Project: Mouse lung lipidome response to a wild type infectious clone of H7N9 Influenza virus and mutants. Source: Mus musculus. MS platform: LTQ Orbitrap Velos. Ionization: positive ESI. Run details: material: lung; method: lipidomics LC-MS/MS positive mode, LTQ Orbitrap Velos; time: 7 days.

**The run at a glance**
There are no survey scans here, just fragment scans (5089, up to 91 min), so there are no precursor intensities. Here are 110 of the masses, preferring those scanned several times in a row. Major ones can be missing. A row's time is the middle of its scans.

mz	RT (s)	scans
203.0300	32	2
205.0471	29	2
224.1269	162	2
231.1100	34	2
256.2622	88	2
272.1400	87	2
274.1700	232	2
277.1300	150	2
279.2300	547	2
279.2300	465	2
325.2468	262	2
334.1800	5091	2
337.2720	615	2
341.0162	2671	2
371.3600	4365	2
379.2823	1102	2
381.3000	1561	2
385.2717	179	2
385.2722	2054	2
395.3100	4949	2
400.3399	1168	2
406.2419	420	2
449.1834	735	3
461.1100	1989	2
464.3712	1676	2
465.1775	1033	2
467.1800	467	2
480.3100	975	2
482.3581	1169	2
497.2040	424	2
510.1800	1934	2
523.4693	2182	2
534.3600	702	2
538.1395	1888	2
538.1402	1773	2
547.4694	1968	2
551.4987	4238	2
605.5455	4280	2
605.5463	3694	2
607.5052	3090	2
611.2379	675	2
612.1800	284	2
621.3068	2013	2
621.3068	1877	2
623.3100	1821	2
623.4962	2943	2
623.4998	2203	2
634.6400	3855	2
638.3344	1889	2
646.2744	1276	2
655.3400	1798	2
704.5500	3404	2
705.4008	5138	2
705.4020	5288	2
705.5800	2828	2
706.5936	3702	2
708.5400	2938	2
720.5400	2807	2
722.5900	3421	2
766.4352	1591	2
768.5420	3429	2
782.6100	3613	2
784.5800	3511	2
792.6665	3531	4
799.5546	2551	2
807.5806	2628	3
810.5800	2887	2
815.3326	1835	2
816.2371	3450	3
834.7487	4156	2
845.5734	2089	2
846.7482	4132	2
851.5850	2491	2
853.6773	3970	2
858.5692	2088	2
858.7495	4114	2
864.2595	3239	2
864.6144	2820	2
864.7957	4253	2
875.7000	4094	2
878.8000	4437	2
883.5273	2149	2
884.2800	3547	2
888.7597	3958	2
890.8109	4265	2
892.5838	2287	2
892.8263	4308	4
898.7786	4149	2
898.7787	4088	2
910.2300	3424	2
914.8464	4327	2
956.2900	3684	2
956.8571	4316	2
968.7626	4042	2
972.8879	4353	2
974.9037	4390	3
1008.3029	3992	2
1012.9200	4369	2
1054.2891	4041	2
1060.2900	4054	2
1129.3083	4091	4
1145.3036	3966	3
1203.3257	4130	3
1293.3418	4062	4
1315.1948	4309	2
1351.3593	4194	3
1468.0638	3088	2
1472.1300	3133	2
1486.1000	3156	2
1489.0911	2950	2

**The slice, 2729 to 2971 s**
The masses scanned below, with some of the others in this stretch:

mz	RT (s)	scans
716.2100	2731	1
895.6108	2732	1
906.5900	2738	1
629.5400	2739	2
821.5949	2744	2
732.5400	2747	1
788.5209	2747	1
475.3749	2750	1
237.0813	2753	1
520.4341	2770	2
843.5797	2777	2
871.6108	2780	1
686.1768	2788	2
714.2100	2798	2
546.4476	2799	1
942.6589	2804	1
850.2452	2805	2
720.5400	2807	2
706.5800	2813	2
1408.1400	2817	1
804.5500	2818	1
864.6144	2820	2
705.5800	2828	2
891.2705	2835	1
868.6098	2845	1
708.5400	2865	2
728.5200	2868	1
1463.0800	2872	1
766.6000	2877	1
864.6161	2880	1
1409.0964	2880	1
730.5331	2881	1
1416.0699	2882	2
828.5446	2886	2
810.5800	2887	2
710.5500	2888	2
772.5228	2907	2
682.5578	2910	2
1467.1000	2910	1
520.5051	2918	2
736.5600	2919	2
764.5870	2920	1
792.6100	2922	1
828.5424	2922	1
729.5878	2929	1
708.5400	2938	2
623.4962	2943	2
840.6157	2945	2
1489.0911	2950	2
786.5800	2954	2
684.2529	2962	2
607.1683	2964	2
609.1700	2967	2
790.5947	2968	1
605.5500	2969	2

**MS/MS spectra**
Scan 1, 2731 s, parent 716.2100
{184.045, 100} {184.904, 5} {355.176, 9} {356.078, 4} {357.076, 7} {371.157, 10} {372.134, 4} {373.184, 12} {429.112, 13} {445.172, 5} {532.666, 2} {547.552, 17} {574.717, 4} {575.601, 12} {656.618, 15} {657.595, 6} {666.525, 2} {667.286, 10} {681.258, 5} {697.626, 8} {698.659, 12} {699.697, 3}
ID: Formula candidates: C41H34NO11+, score 0.14.

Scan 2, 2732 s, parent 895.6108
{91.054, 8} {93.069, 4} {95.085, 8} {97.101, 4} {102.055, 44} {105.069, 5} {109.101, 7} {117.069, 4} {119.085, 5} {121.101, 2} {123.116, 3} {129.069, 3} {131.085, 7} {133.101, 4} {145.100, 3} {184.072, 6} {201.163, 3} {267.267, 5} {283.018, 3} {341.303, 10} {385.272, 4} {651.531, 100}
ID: A weak lead: PS 43:6, C49H84NO10P, [M+NH4]+.
Fragment ions:
m/z 91.054 C7H7+
m/z 93.069 C7H9+
m/z 95.085 C7H11+
m/z 102.055 C4H8NO2+
m/z 105.069 C8H9+
m/z 109.101 C8H13+
m/z 117.069 C9H9+
m/z 119.085 C9H11+
m/z 131.085 C10H11+
m/z 184.072 C5H15NO4P+
m/z 267.267 C18H35O+
m/z 341.303 C21H41O3+

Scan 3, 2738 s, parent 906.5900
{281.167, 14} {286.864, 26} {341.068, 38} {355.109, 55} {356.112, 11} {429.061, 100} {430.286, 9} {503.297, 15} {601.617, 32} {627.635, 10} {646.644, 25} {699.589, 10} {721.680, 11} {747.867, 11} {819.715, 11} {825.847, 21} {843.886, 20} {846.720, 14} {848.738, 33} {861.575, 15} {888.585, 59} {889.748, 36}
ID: Ion formula probably C47H87NO13P+. What was isolated is the M+2 isotope of that ion.

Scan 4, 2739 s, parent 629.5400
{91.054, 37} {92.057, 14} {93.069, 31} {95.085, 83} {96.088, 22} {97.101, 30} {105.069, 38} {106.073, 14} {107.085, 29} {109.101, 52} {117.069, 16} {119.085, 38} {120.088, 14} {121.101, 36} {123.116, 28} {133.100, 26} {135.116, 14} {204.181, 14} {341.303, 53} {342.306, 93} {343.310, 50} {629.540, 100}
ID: Low-mass fragments fit 135.116 C10H15+, 133.100 C10H13+, 123.116 C9H15+, 121.101 C9H13+, 119.085 C9H11+, 117.069 C9H9+, 109.101 C8H13+, 107.085 C8H11+, 105.069 C8H9+, 97.101 C7H13+, 95.085 C7H11+, 93.069 C7H9+, 91.054 C7H7+.

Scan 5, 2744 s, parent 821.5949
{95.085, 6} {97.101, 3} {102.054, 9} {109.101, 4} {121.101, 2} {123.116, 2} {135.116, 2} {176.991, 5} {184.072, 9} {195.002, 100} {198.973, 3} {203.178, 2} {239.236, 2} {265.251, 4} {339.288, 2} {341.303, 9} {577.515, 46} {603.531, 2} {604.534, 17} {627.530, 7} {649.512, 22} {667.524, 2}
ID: Low-mass fragments fit 102.054 C4H8NO2+, 95.085 C7H11+.

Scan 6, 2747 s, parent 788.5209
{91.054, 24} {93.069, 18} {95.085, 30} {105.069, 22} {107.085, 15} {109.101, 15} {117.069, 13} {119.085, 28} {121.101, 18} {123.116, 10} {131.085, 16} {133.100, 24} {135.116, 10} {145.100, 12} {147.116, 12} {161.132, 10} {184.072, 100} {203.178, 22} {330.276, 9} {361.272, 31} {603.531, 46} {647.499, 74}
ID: The ion is C45H75NO8P+.
Fragment ions:
m/z 91.054 C7H7+
m/z 93.069 C7H9+
m/z 95.085 C7H11+
m/z 105.069 C8H9+
m/z 107.085 C8H11+
m/z 109.101 C8H13+
m/z 117.069 C9H9+
m/z 119.085 C9H11+
m/z 121.101 C9H13+
m/z 123.116 C9H15+
m/z 131.085 C10H11+
m/z 133.100 C10H13+
m/z 135.116 C10H15+
m/z 145.100 C11H13+
m/z 147.116 C11H15+
m/z 161.132 C12H17+
m/z 184.072 C5H15NO4P+
m/z 203.178 C15H23+
m/z 330.276 C22H36NO+
m/z 361.272 C23H37O3+
m/z 603.531 C39H71O4+

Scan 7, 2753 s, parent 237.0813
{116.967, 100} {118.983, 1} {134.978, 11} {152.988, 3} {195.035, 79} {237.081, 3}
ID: Reads as inorganic or metal-containing ion.

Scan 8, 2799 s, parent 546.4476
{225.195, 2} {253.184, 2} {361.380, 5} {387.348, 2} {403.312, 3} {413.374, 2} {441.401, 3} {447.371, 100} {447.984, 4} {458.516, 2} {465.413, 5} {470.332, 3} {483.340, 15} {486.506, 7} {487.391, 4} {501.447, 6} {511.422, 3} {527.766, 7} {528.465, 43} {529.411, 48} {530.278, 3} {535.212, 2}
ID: Ion formula probably C34H60NO4+. A better scan would help confirm this.

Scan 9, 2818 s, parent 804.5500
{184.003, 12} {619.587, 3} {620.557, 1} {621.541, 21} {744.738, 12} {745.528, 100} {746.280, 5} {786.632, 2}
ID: Ion formula probably C44H80NNaO8P+. A better scan would help confirm this. Much of the strong signal is not assigned to this ion.

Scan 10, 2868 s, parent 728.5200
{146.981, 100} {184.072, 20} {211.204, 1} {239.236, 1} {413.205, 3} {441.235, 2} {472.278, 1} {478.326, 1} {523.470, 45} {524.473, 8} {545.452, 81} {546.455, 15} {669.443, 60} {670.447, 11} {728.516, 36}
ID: C38H76NNaO8P+; most likely C38H76NO8P as [M+Na]+. No structure assigned. Likely class: Glycerophospholipids.
Fragment ions:
m/z 146.981 C2H5NaO4P+
m/z 669.443 C35H67NaO8P+ (loss of C3H9N)
m/z 728.516 precursor

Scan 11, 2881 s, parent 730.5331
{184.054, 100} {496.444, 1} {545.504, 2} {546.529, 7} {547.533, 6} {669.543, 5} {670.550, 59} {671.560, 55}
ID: Ion formula probably C40H77NO8P+. Much of the strong signal is not assigned to this ion.

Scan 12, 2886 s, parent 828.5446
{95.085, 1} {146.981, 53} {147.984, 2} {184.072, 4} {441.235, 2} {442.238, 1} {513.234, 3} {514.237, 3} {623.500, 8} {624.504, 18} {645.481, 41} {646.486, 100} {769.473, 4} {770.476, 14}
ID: The ion is C46H80NNaO8P+. Likely class: Glycerophospholipids.
Fragment ions:
m/z 146.981 C2H5NaO4P+
m/z 624.504 C35H72NNaO4P+
m/z 769.473 C43H71NaO8P+ (loss of C3H9N)

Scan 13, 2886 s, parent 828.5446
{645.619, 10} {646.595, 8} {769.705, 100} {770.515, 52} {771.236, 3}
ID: The ion is C46H80NNaO8P+. A better scan would help confirm this. Much of the strong signal is not assigned to this ion.

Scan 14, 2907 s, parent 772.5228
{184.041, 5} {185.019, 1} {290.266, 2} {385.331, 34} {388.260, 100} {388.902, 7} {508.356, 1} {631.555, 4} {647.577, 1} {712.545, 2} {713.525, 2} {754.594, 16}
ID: The ion is C45H75NO7P+. A better scan would help confirm this.
Fragment ions:
m/z 385.331 C23H45O4+

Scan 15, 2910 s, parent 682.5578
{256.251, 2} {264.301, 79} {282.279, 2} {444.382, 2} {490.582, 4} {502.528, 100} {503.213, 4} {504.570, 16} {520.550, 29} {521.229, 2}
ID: The ion is C40H76NO7+. A better scan would help confirm this.

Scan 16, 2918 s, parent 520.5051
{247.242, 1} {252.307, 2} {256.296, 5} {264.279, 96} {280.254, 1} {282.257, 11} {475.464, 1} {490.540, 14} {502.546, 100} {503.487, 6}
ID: The ion is C34H66NO2+. A better scan would help confirm this. Much of the strong signal is not assigned to this ion.

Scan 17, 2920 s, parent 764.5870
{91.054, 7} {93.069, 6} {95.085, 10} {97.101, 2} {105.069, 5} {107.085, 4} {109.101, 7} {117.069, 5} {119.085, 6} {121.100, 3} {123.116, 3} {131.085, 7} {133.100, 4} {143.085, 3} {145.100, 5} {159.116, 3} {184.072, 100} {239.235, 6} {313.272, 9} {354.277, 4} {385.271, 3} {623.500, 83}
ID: Low-mass fragments fit 131.085 C10H11+, 119.085 C9H11+, 109.101 C8H13+, 105.069 C8H9+, 95.085 C7H11+, 93.069 C7H9+, 91.054 C7H7+.

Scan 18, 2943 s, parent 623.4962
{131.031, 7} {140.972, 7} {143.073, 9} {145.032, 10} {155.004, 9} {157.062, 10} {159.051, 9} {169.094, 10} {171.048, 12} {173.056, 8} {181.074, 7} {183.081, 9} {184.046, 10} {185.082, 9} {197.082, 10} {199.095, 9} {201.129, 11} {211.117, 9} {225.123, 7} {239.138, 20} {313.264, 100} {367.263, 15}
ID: The ion is C41H67O4+. A better scan would help confirm this. Much of the strong signal is not assigned to this ion.

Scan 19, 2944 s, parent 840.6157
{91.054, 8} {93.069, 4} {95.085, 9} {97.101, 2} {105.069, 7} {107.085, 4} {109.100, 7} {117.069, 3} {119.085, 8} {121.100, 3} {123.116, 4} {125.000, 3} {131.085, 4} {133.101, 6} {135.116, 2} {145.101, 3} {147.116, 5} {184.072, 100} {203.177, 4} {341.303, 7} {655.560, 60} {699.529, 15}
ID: Low-mass fragments fit 133.101 C10H13+, 119.085 C9H11+, 109.100 C8H13+, 105.069 C8H9+, 95.085 C7H11+, 91.054 C7H7+.

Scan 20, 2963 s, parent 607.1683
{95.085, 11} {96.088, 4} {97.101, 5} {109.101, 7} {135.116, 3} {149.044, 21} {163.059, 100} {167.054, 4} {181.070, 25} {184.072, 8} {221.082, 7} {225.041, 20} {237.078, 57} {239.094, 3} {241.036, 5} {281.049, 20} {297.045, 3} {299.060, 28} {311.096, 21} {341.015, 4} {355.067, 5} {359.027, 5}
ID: Low-mass fragments fit 109.101 C8H13+, 95.085 C7H11+.

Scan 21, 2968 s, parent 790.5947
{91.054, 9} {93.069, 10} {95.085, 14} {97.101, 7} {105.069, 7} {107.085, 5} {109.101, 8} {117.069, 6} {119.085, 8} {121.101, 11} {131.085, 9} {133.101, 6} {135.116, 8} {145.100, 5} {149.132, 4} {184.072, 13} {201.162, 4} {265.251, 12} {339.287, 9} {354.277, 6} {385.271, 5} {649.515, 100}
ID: Low-mass fragments fit 145.100 C11H13+, 135.116 C10H15+, 133.101 C10H13+, 131.085 C10H11+, 121.101 C9H13+, 119.085 C9H11+, 117.069 C9H9+, 109.101 C8H13+, 107.085 C8H11+, 105.069 C8H9+, 97.101 C7H13+, 95.085 C7H11+, 93.069 C7H9+, 91.054 C7H7+.

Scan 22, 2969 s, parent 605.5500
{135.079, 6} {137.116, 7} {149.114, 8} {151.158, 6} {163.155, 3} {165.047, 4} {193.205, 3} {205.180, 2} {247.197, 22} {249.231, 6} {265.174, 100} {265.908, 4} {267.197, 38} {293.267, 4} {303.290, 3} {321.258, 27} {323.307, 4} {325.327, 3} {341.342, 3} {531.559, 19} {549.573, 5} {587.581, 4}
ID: The ion is C39H73O4+. A better scan would help confirm this.

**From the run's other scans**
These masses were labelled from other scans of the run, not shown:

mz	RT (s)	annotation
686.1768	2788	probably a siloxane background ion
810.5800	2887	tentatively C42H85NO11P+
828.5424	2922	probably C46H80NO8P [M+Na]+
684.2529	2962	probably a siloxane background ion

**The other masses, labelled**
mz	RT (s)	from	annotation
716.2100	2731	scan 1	unlabelled
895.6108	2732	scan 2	tentatively PS 43:6, C49H84NO10P [M+NH4]+
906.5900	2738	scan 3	perhaps an isotope peak of C47H87NO13P+
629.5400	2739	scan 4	unlabelled
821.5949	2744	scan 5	unlabelled
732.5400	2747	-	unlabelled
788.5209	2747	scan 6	C45H75NO8P+
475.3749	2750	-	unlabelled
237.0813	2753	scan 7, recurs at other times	probably an inorganic or metal-containing ion (perhaps background, or a peak's tail)
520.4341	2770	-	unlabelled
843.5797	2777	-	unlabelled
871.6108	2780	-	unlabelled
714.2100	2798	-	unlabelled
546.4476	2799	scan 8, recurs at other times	tentatively C34H60NO4+ (perhaps background, or a peak's tail)
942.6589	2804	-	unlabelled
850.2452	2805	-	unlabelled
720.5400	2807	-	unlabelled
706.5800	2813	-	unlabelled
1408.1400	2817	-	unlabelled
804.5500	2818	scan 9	tentatively C44H80NNaO8P+ (the spectrum may be mixed)
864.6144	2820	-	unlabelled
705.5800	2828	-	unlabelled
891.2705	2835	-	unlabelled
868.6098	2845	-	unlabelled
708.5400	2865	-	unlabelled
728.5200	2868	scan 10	probably C38H76NO8P [M+Na]+
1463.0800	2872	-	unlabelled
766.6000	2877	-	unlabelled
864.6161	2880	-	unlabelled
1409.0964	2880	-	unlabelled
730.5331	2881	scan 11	tentatively C40H77NO8P+ (the spectrum may be mixed)
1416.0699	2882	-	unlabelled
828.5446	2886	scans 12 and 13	C46H80NNaO8P+
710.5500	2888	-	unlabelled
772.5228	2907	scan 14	probably C45H75NO7P+
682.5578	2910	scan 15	probably C40H76NO7+
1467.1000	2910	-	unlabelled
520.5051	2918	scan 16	probably C34H66NO2+ (the spectrum may be mixed)
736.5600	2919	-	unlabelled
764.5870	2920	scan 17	unlabelled
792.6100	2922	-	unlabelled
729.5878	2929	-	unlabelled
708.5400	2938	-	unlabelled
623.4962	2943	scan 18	probably C41H67O4+ (the spectrum may be mixed)
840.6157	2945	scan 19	unlabelled
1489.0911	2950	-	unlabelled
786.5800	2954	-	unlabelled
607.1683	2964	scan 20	unlabelled
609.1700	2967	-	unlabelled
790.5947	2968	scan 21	unlabelled
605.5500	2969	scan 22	probably C39H73O4+